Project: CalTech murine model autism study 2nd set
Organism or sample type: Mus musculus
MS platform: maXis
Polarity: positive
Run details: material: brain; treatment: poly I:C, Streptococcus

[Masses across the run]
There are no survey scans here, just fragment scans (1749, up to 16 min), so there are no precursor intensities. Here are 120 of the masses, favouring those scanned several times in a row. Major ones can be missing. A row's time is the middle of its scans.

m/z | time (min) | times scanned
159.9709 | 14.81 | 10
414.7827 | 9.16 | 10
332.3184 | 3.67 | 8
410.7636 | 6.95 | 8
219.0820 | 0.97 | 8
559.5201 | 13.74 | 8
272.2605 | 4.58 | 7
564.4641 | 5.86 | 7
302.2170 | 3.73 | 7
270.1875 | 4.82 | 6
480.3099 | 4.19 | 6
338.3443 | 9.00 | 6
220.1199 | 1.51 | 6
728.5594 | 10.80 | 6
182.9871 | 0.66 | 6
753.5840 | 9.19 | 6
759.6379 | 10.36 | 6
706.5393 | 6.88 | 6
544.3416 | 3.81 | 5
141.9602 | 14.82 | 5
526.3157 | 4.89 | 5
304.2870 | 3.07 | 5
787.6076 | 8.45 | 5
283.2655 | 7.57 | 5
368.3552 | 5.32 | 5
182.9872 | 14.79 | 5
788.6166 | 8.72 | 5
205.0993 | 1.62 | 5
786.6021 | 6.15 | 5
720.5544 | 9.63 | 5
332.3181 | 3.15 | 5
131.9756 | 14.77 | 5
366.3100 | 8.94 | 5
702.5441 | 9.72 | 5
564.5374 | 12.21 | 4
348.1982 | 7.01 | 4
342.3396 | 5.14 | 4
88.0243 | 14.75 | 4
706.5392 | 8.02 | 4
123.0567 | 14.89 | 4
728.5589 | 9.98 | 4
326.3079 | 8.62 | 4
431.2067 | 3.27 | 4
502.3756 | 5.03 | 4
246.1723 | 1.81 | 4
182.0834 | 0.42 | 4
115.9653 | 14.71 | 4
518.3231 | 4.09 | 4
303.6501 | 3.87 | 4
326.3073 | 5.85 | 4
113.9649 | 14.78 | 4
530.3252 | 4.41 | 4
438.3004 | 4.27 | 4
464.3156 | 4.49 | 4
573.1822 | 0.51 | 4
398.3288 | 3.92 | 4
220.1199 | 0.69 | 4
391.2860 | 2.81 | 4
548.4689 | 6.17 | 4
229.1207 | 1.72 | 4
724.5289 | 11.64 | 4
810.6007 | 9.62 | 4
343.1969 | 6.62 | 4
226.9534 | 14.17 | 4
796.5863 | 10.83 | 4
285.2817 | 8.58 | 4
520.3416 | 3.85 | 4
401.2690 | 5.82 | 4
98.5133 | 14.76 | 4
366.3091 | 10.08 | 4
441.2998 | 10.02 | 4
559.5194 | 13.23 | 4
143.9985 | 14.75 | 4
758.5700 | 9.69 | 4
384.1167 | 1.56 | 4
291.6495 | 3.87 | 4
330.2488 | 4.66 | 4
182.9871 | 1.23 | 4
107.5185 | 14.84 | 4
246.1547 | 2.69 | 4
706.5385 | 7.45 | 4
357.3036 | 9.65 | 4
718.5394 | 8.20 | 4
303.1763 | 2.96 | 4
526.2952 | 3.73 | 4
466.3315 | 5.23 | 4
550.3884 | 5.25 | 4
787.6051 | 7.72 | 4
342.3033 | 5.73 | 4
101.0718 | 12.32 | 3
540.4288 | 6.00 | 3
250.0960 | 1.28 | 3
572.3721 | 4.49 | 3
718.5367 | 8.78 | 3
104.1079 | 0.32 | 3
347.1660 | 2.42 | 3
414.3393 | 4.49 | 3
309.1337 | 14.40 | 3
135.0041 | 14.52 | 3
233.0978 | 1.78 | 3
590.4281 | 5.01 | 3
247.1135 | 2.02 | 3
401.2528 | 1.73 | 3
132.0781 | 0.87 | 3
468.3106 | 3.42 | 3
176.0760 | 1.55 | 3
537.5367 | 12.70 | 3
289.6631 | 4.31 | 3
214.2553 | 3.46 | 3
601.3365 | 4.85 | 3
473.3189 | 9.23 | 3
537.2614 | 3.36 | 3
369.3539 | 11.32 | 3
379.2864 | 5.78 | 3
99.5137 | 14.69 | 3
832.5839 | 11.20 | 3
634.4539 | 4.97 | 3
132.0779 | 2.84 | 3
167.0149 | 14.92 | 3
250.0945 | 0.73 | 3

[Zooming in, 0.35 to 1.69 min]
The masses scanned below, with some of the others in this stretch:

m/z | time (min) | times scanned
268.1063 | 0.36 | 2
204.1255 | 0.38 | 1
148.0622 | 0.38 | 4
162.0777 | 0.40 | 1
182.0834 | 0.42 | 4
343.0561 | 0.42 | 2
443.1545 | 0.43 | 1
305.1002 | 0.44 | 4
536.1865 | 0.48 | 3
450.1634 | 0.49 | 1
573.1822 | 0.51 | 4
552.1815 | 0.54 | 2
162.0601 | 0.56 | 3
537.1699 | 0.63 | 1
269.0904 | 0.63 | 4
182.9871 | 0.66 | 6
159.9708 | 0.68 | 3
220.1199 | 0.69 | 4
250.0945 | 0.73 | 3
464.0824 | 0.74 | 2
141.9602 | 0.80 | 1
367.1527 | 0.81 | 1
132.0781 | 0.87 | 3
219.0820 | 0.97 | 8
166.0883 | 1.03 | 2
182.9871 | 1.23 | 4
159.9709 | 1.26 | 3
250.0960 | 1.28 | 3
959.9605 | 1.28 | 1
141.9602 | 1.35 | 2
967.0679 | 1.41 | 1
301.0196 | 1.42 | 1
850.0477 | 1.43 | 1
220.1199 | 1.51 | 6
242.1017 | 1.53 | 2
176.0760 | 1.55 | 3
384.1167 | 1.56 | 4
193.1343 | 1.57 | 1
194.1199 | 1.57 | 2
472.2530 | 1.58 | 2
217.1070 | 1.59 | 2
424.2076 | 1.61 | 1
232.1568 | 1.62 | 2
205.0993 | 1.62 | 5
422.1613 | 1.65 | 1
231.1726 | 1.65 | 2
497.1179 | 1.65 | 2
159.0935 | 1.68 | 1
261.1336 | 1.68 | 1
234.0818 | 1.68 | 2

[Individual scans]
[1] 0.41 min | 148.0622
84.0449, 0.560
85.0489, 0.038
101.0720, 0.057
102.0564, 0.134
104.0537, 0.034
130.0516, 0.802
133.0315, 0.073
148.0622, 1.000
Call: C5H9NO4, seen as [M+H]+. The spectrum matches glutamic acid, NC(CCC(=O)O)C(=O)O (MSI level 2). No standard was run, so an isomer is possible.
Assigned peaks:
m/z 84.0449 C4H6NO+ (CH2O2 + H2O lost)
m/z 102.0564 C4H8NO2+ (CH2O2 lost)
m/z 130.0516 C5H8NO3+ (H2O lost)
m/z 148.0622 C5H10NO4+ (precursor)

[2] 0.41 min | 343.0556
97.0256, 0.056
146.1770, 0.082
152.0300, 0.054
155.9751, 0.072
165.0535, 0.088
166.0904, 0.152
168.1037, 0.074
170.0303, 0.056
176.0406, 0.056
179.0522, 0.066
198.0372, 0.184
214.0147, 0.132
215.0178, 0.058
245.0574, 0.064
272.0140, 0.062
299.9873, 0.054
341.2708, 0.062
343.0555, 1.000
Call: Precursor loses C5H7NO3 to 214.0147.

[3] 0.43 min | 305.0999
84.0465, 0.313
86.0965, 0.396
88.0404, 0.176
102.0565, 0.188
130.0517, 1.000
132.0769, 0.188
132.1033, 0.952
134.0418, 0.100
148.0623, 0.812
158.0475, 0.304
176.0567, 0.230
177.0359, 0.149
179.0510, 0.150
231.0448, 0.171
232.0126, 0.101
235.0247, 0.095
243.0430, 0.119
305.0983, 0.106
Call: [M+H]+ of C11H16N2O8; probably spaglumic acid, CC(=O)NC(CC(=O)O)C(=O)NC(CCC(=O)O)C(=O)O or a near isomer.
Assigned peaks:
m/z 86.0965 C5H12N+
m/z 88.0404 C3H6NO2+
m/z 102.0565 C4H8NO2+
m/z 130.0517 C5H8NO3+
m/z 132.1033 C6H14NO2+
m/z 148.0623 C5H10NO4+
m/z 176.0567 C6H10NO5+
m/z 305.0983 C11H17N2O8+ (precursor)
Ranked candidates for C11H16N2O8 [M+H]+:
spaglumic acid, CC(=O)NC(CC(=O)O)C(=O)NC(CCC(=O)O)C(=O)O, p=0.22
CC(=O)NC(CC(=O)NC(CCC(=O)O)C(=O)O)C(=O)O, p=0.13
CC(=O)OC(=O)C(N)CCC(=O)OC(=O)C(N)CC(=O)O, p=0.04
something else, p=0.61

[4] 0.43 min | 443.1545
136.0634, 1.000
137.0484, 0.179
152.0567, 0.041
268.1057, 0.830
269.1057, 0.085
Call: Tentative composition C18H28NaO11+. Another ion of the same compound would help confirm this. Some main peaks are unassigned, so the spectrum may be mixed.

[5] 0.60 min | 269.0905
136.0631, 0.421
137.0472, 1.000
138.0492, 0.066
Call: Best structure, with high confidence: Inosine, O=c1nc[nH]c2c1ncn2C1OC(CO)C(O)C1O (C10H12N4O5, [M+H]+).
Assigned peaks:
m/z 136.0631 C7H8N2O+•
m/z 137.0472 C5H5N4O+ from *n1cnc2c(=O)nc[nH]c21
Ranked candidates for C10H12N4O5 [M+H]+:
Inosine, O=c1nc[nH]c2c1ncn2C1OC(CO)C(O)C1O, p=0.91
something else, p=0.09

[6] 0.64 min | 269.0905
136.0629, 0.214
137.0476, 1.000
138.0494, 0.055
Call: Best structure, with high confidence: Inosine, O=c1nc[nH]c2c1ncn2C1OC(CO)C(O)C1O (C10H12N4O5, [M+H]+).
Assigned peaks:
m/z 137.0476 C5H5N4O+ from *n1cnc2c(=O)nc[nH]c21
Ranked candidates for C10H12N4O5 [M+H]+:
Inosine, O=c1nc[nH]c2c1ncn2C1OC(CO)C(O)C1O, p=0.91
something else, p=0.09

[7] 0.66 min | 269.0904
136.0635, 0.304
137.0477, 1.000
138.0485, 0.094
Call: Best structure, with high confidence: Inosine, O=c1nc[nH]c2c1ncn2C1OC(CO)C(O)C1O (C10H12N4O5, [M+H]+).
Assigned peaks:
m/z 136.0635 C7H8N2O+•
m/z 137.0477 C5H5N4O+ from *n1cnc2c(=O)nc[nH]c21
Ranked candidates for C10H12N4O5 [M+H]+:
Inosine, O=c1nc[nH]c2c1ncn2C1OC(CO)C(O)C1O, p=0.91
something else, p=0.09

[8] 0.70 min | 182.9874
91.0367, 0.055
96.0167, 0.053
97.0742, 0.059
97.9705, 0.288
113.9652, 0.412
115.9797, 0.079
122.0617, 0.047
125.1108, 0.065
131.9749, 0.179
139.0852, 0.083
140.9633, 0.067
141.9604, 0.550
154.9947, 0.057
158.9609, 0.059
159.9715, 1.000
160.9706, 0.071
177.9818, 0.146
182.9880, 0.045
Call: Likely inorganic or metal-containing ion.

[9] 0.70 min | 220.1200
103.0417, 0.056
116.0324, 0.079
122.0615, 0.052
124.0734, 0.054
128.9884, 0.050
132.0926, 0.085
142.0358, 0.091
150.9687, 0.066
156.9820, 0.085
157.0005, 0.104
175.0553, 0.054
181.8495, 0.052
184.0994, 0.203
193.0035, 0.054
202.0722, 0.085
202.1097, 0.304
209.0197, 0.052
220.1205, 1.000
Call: Tentative composition C9H18NO5+.

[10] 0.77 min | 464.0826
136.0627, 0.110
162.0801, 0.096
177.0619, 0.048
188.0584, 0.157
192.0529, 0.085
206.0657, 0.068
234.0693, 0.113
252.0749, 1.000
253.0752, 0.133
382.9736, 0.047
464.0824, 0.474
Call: [M+H]+ of C14H18N5O11P. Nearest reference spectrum 2-[[9-[(2S,3S,4R,5R)-3,4-dihydroxy-5-(phosphonooxymethyl)oxolan-2-yl]purin-6-yl]amino]butanedioic acid, O=C(O)CC(Nc1ncnc2c1ncn2C1OC(COP(=O)(O)O)C(O)C1O)C(=O)O; the fit is partial, so an isomer is as likely.

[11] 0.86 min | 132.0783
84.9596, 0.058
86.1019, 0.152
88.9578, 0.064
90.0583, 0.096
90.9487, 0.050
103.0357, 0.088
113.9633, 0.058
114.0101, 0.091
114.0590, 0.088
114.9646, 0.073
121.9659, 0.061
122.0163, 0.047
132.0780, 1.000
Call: Tentative composition C4H10N3O2+. This scan alone may not settle the call.

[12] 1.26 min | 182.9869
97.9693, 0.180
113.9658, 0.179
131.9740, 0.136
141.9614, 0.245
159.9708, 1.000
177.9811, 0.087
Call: Likely inorganic or metal-containing ion.

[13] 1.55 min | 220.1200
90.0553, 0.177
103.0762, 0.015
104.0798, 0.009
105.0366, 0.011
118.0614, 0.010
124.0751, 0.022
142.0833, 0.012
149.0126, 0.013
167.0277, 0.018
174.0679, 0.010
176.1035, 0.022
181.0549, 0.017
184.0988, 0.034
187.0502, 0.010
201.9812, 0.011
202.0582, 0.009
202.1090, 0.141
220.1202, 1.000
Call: Likely pantothenic acid, CC(C)(CO)C(O)C(=O)NCCC(=O)O (C9H17NO5, [M+H]+). This scan alone may not settle the call.
Assigned peaks:
m/z 90.0553 C3H8NO2+
m/z 103.0762 C5H11O2+ from *C(O)C(C)(C)CO
m/z 184.0988 C9H14NO3+ (2 H2O lost)
m/z 202.1090 C9H16NO4+ (H2O lost)
m/z 220.1202 C9H18NO5+ (precursor)
Ranked candidates for C9H17NO5 [M+H]+:
pantothenic acid, CC(C)(CO)C(O)C(=O)NCCC(=O)O, p=0.87
something else, p=0.13

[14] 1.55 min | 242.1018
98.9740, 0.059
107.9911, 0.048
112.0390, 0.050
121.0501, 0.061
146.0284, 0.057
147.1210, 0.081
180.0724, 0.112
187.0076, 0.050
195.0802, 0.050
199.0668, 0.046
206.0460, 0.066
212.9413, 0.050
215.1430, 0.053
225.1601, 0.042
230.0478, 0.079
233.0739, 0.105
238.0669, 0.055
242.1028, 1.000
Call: Elutes with scan 13, and together they fit one molecule, C9H17NO5, as [M+H]+ there and [M+Na]+ here. The ion is then C9H17NNaO5+.

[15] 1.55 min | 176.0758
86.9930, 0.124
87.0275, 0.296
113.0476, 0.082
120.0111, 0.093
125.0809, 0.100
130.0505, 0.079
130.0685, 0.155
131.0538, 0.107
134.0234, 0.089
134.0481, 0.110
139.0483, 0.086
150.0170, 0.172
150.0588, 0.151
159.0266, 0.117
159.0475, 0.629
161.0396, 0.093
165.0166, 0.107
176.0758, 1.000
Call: Tentative composition C7H14NO2S+. This scan alone may not settle the call.

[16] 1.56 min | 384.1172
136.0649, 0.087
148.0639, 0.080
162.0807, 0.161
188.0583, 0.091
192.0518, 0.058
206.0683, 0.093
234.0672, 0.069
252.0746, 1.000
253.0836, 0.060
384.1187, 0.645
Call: Formula C14H17N5O8, ion [M+H]+. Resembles S-N6-succinyladenosine (O=C(O)CC(Nc1ncnc2c1ncn2C1OC(CO)C(O)C1O)C(=O)O) but not peak for peak; possibly an isomer.
Assigned peaks:
m/z 148.0639 C6H6N5+
m/z 162.0807 C9H10N2O+•
m/z 252.0746 C9H10N5O4+
m/z 384.1187 C14H18N5O8+ (precursor)

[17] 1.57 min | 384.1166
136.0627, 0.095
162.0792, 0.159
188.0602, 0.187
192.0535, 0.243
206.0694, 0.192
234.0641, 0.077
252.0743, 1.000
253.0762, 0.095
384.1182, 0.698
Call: Tentative: S-N6-succinyladenosine (C14H17N5O8, [M+H]+), O=C(O)CC(Nc1ncnc2c1ncn2C1OC(CO)C(O)C1O)C(=O)O, or a close isomer.
Assigned peaks:
m/z 162.0792 C7H8N5+
m/z 188.0602 C10H8N2O2+•
m/z 192.0535 C7H6N5O2+
m/z 206.0694 C8H8N5O2+
m/z 252.0743 C9H10N5O4+
m/z 384.1182 C14H18N5O8+ (precursor)

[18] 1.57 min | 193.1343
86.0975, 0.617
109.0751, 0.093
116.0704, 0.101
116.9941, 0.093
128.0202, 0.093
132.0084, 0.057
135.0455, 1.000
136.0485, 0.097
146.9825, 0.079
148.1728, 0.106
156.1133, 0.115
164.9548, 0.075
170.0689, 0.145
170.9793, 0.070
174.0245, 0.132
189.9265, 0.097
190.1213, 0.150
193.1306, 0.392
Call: Small ions: 86.0975 C5H12N+.

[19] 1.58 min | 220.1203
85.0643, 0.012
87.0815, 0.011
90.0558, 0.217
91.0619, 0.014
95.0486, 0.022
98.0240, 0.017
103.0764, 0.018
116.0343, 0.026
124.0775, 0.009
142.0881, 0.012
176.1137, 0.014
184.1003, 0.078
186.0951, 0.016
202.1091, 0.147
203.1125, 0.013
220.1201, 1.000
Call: Best structure, with high confidence: pantothenic acid, CC(C)(CO)C(O)C(=O)NCCC(=O)O (C9H17NO5, [M+H]+).
Assigned peaks:
m/z 85.0643 C5H9O+
m/z 87.0815 C5H11O+
m/z 90.0558 C3H8NO2+
m/z 98.0240 C4H4NO2+
m/z 103.0764 C5H11O2+ from *C(O)C(C)(C)CO
m/z 116.0343 C4H6NO3+ from *C(=O)NCCC(=O)O
m/z 124.0775 C7H10NO+
m/z 142.0881 C7H12NO2+ (C2H6O3 lost)
m/z 202.1091 C9H16NO4+ (H2O lost)
m/z 220.1201 C9H18NO5+ (precursor)
Ranked candidates for C9H17NO5 [M+H]+:
pantothenic acid, CC(C)(CO)C(O)C(=O)NCCC(=O)O, p=0.91
something else, p=0.09

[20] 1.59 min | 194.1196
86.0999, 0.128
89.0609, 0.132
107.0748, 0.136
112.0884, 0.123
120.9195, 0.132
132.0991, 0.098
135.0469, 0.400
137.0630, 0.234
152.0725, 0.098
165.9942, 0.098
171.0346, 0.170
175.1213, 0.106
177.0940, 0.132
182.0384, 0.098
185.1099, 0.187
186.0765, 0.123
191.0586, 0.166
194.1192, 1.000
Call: Tentative composition C11H16NO2+. This scan alone may not settle the call.

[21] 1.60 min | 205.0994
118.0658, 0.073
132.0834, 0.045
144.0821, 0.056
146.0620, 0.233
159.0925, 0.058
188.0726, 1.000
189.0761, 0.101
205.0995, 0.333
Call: The ion is C11H13N2O2+.
Assigned peaks:
m/z 118.0658 C8H8N+ (C3H5NO2 lost)
m/z 144.0821 C10H10N+ (CH3NO2 lost)
m/z 146.0620 C9H8NO+ (C2H5NO lost)
m/z 159.0925 C10H11N2+ (CH2O2 lost)
m/z 188.0726 C11H10NO2+ (NH3 lost)
m/z 205.0995 C11H13N2O2+ (precursor)

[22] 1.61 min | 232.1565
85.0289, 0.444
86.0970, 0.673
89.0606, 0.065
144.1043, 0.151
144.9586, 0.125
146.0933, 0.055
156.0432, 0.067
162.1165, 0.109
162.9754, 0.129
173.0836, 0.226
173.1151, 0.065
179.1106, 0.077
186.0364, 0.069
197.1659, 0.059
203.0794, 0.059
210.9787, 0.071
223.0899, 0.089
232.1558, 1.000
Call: Lipid: CAR 4:0 (C11H21NO4, [M+H]+).
Assigned peaks:
m/z 85.0289 C4H5O2+
m/z 86.0970 C5H12N+
m/z 89.0606 C4H9O2+
m/z 144.1043 C7H14NO2+ (C4H8O2 lost)
m/z 173.0836 C8H13O4+ (C3H9N lost)
m/z 232.1558 C11H22NO4+ (precursor)

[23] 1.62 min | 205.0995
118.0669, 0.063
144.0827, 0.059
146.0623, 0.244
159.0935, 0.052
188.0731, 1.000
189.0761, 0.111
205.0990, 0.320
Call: The ion is C11H13N2O2+.
Assigned peaks:
m/z 118.0669 C8H8N+ (C3H5NO2 lost)
m/z 144.0827 C10H10N+ (CH3NO2 lost)
m/z 146.0623 C9H8NO+ (C2H5NO lost)
m/z 159.0935 C10H11N2+ (CH2O2 lost)
m/z 188.0731 C11H10NO2+ (NH3 lost)
m/z 205.0990 C11H13N2O2+ (precursor)

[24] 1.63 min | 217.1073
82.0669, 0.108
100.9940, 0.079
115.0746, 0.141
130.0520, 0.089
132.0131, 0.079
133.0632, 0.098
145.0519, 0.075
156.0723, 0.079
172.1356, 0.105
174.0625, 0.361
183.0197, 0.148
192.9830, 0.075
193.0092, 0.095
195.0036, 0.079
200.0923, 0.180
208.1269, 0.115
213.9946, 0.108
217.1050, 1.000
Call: Small ions: 82.0669 C5H8N+.

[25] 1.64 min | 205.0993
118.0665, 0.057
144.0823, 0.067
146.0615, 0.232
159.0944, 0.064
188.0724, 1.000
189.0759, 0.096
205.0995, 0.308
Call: The ion is C11H13N2O2+. Likely class: Indoles and derivatives.
Assigned peaks:
m/z 118.0665 C8H8N+ (C3H5NO2 lost)
m/z 144.0823 C10H10N+ (CH3NO2 lost)
m/z 146.0615 C9H8NO+ (C2H5NO lost)
m/z 188.0724 C11H10NO2+ (NH3 lost)
m/z 205.0995 C11H13N2O2+ (precursor)

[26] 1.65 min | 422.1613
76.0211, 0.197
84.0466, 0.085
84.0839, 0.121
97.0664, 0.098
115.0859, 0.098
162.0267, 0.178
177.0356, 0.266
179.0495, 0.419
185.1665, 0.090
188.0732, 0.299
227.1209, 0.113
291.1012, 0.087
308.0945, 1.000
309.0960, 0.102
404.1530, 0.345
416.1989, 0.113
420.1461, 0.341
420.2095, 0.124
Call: Precursor loses H2O to 404.1530. Small ions: 97.0664 C6H9O+. Formula candidates: C16H28N3O8S+, score 0.27.

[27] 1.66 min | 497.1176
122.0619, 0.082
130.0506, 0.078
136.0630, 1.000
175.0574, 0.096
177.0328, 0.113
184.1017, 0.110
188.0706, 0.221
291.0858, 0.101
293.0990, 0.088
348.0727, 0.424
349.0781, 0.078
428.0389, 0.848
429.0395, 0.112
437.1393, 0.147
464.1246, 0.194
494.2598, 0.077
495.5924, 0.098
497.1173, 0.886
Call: Small ions: 130.0506 C5H8NO3+, 122.0619 C7H8NO+.

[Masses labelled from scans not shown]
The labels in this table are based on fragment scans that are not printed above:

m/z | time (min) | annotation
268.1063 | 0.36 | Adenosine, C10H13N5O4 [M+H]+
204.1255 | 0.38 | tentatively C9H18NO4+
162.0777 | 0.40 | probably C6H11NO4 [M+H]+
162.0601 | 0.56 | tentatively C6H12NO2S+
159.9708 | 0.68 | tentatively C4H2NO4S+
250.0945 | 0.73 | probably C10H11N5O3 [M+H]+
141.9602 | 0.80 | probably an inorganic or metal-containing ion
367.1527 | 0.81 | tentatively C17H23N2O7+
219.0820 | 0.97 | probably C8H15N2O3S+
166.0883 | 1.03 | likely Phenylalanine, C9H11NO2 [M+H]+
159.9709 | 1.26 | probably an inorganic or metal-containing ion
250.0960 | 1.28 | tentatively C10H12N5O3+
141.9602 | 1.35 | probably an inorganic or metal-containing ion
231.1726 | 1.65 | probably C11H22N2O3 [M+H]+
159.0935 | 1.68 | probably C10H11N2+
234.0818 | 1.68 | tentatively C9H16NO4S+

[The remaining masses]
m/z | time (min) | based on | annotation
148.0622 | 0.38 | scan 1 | putatively glutamic acid, C5H9NO4 [M+H]+
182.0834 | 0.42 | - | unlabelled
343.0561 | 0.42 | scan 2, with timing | probably [M+K]+ of the molecule that gives 305.1002 (likely spaglumic acid or an isomer)
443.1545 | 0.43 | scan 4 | tentatively C18H28NaO11+ (the spectrum may be mixed)
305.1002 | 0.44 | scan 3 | likely spaglumic acid or an isomer, C11H16N2O8 [M+H]+
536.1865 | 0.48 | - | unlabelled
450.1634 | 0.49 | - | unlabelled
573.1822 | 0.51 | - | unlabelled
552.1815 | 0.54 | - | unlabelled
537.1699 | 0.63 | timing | probably [2M+H]+ of the molecule that gives 269.0904 (Inosine)
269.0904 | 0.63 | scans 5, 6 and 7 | Inosine, C10H12N4O5 [M+H]+
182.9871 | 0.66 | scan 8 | probably an inorganic or metal-containing ion
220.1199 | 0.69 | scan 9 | tentatively C9H18NO5+
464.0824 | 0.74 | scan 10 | tentatively 2-[[9-[(2S,3S,4R,5R)-3,4-dihydroxy-5-(phosphonooxymethyl)oxolan-2-yl]purin-6-yl]amino]butanedioic acid or an isomer, C14H18N5O11P [M+H]+
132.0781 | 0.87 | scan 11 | tentatively C4H10N3O2+
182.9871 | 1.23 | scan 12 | probably an inorganic or metal-containing ion
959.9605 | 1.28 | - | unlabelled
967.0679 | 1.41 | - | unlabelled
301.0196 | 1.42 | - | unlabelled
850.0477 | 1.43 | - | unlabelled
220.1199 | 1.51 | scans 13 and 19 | likely pantothenic acid, C9H17NO5 [M+H]+
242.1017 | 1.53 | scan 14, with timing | probably [M+Na]+ of the molecule that gives 220.1199 (likely pantothenic acid)
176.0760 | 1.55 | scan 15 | tentatively C7H14NO2S+
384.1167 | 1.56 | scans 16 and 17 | tentatively S-N6-succinyladenosine or an isomer, C14H17N5O8 [M+H]+
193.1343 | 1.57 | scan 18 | unlabelled
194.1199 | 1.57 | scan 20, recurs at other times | tentatively C11H16NO2+ (perhaps background, or a peak's tail)
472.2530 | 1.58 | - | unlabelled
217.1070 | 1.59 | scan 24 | unlabelled
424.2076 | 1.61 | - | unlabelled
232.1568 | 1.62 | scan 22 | CAR 4:0, C11H21NO4 [M+H]+
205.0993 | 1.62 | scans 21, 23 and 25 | C11H13N2O2+
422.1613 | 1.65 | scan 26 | unlabelled
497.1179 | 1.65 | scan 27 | unlabelled
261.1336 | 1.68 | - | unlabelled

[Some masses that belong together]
- At 0.44 min, 2 masses probably come from one molecule, likely spaglumic acid or an isomer (C11H16N2O8): 305.1002 [M+H]+ and 343.0561 [M+K]+.
- At 0.63 min, 2 masses probably come from one molecule, Inosine (C10H12N4O5): 269.0904 [M+H]+ and 537.1699 [2M+H]+.
- At 1.51 min, 2 masses probably come from one molecule, likely pantothenic acid (C9H17NO5): 220.1199 [M+H]+ and 242.1017 [M+Na]+.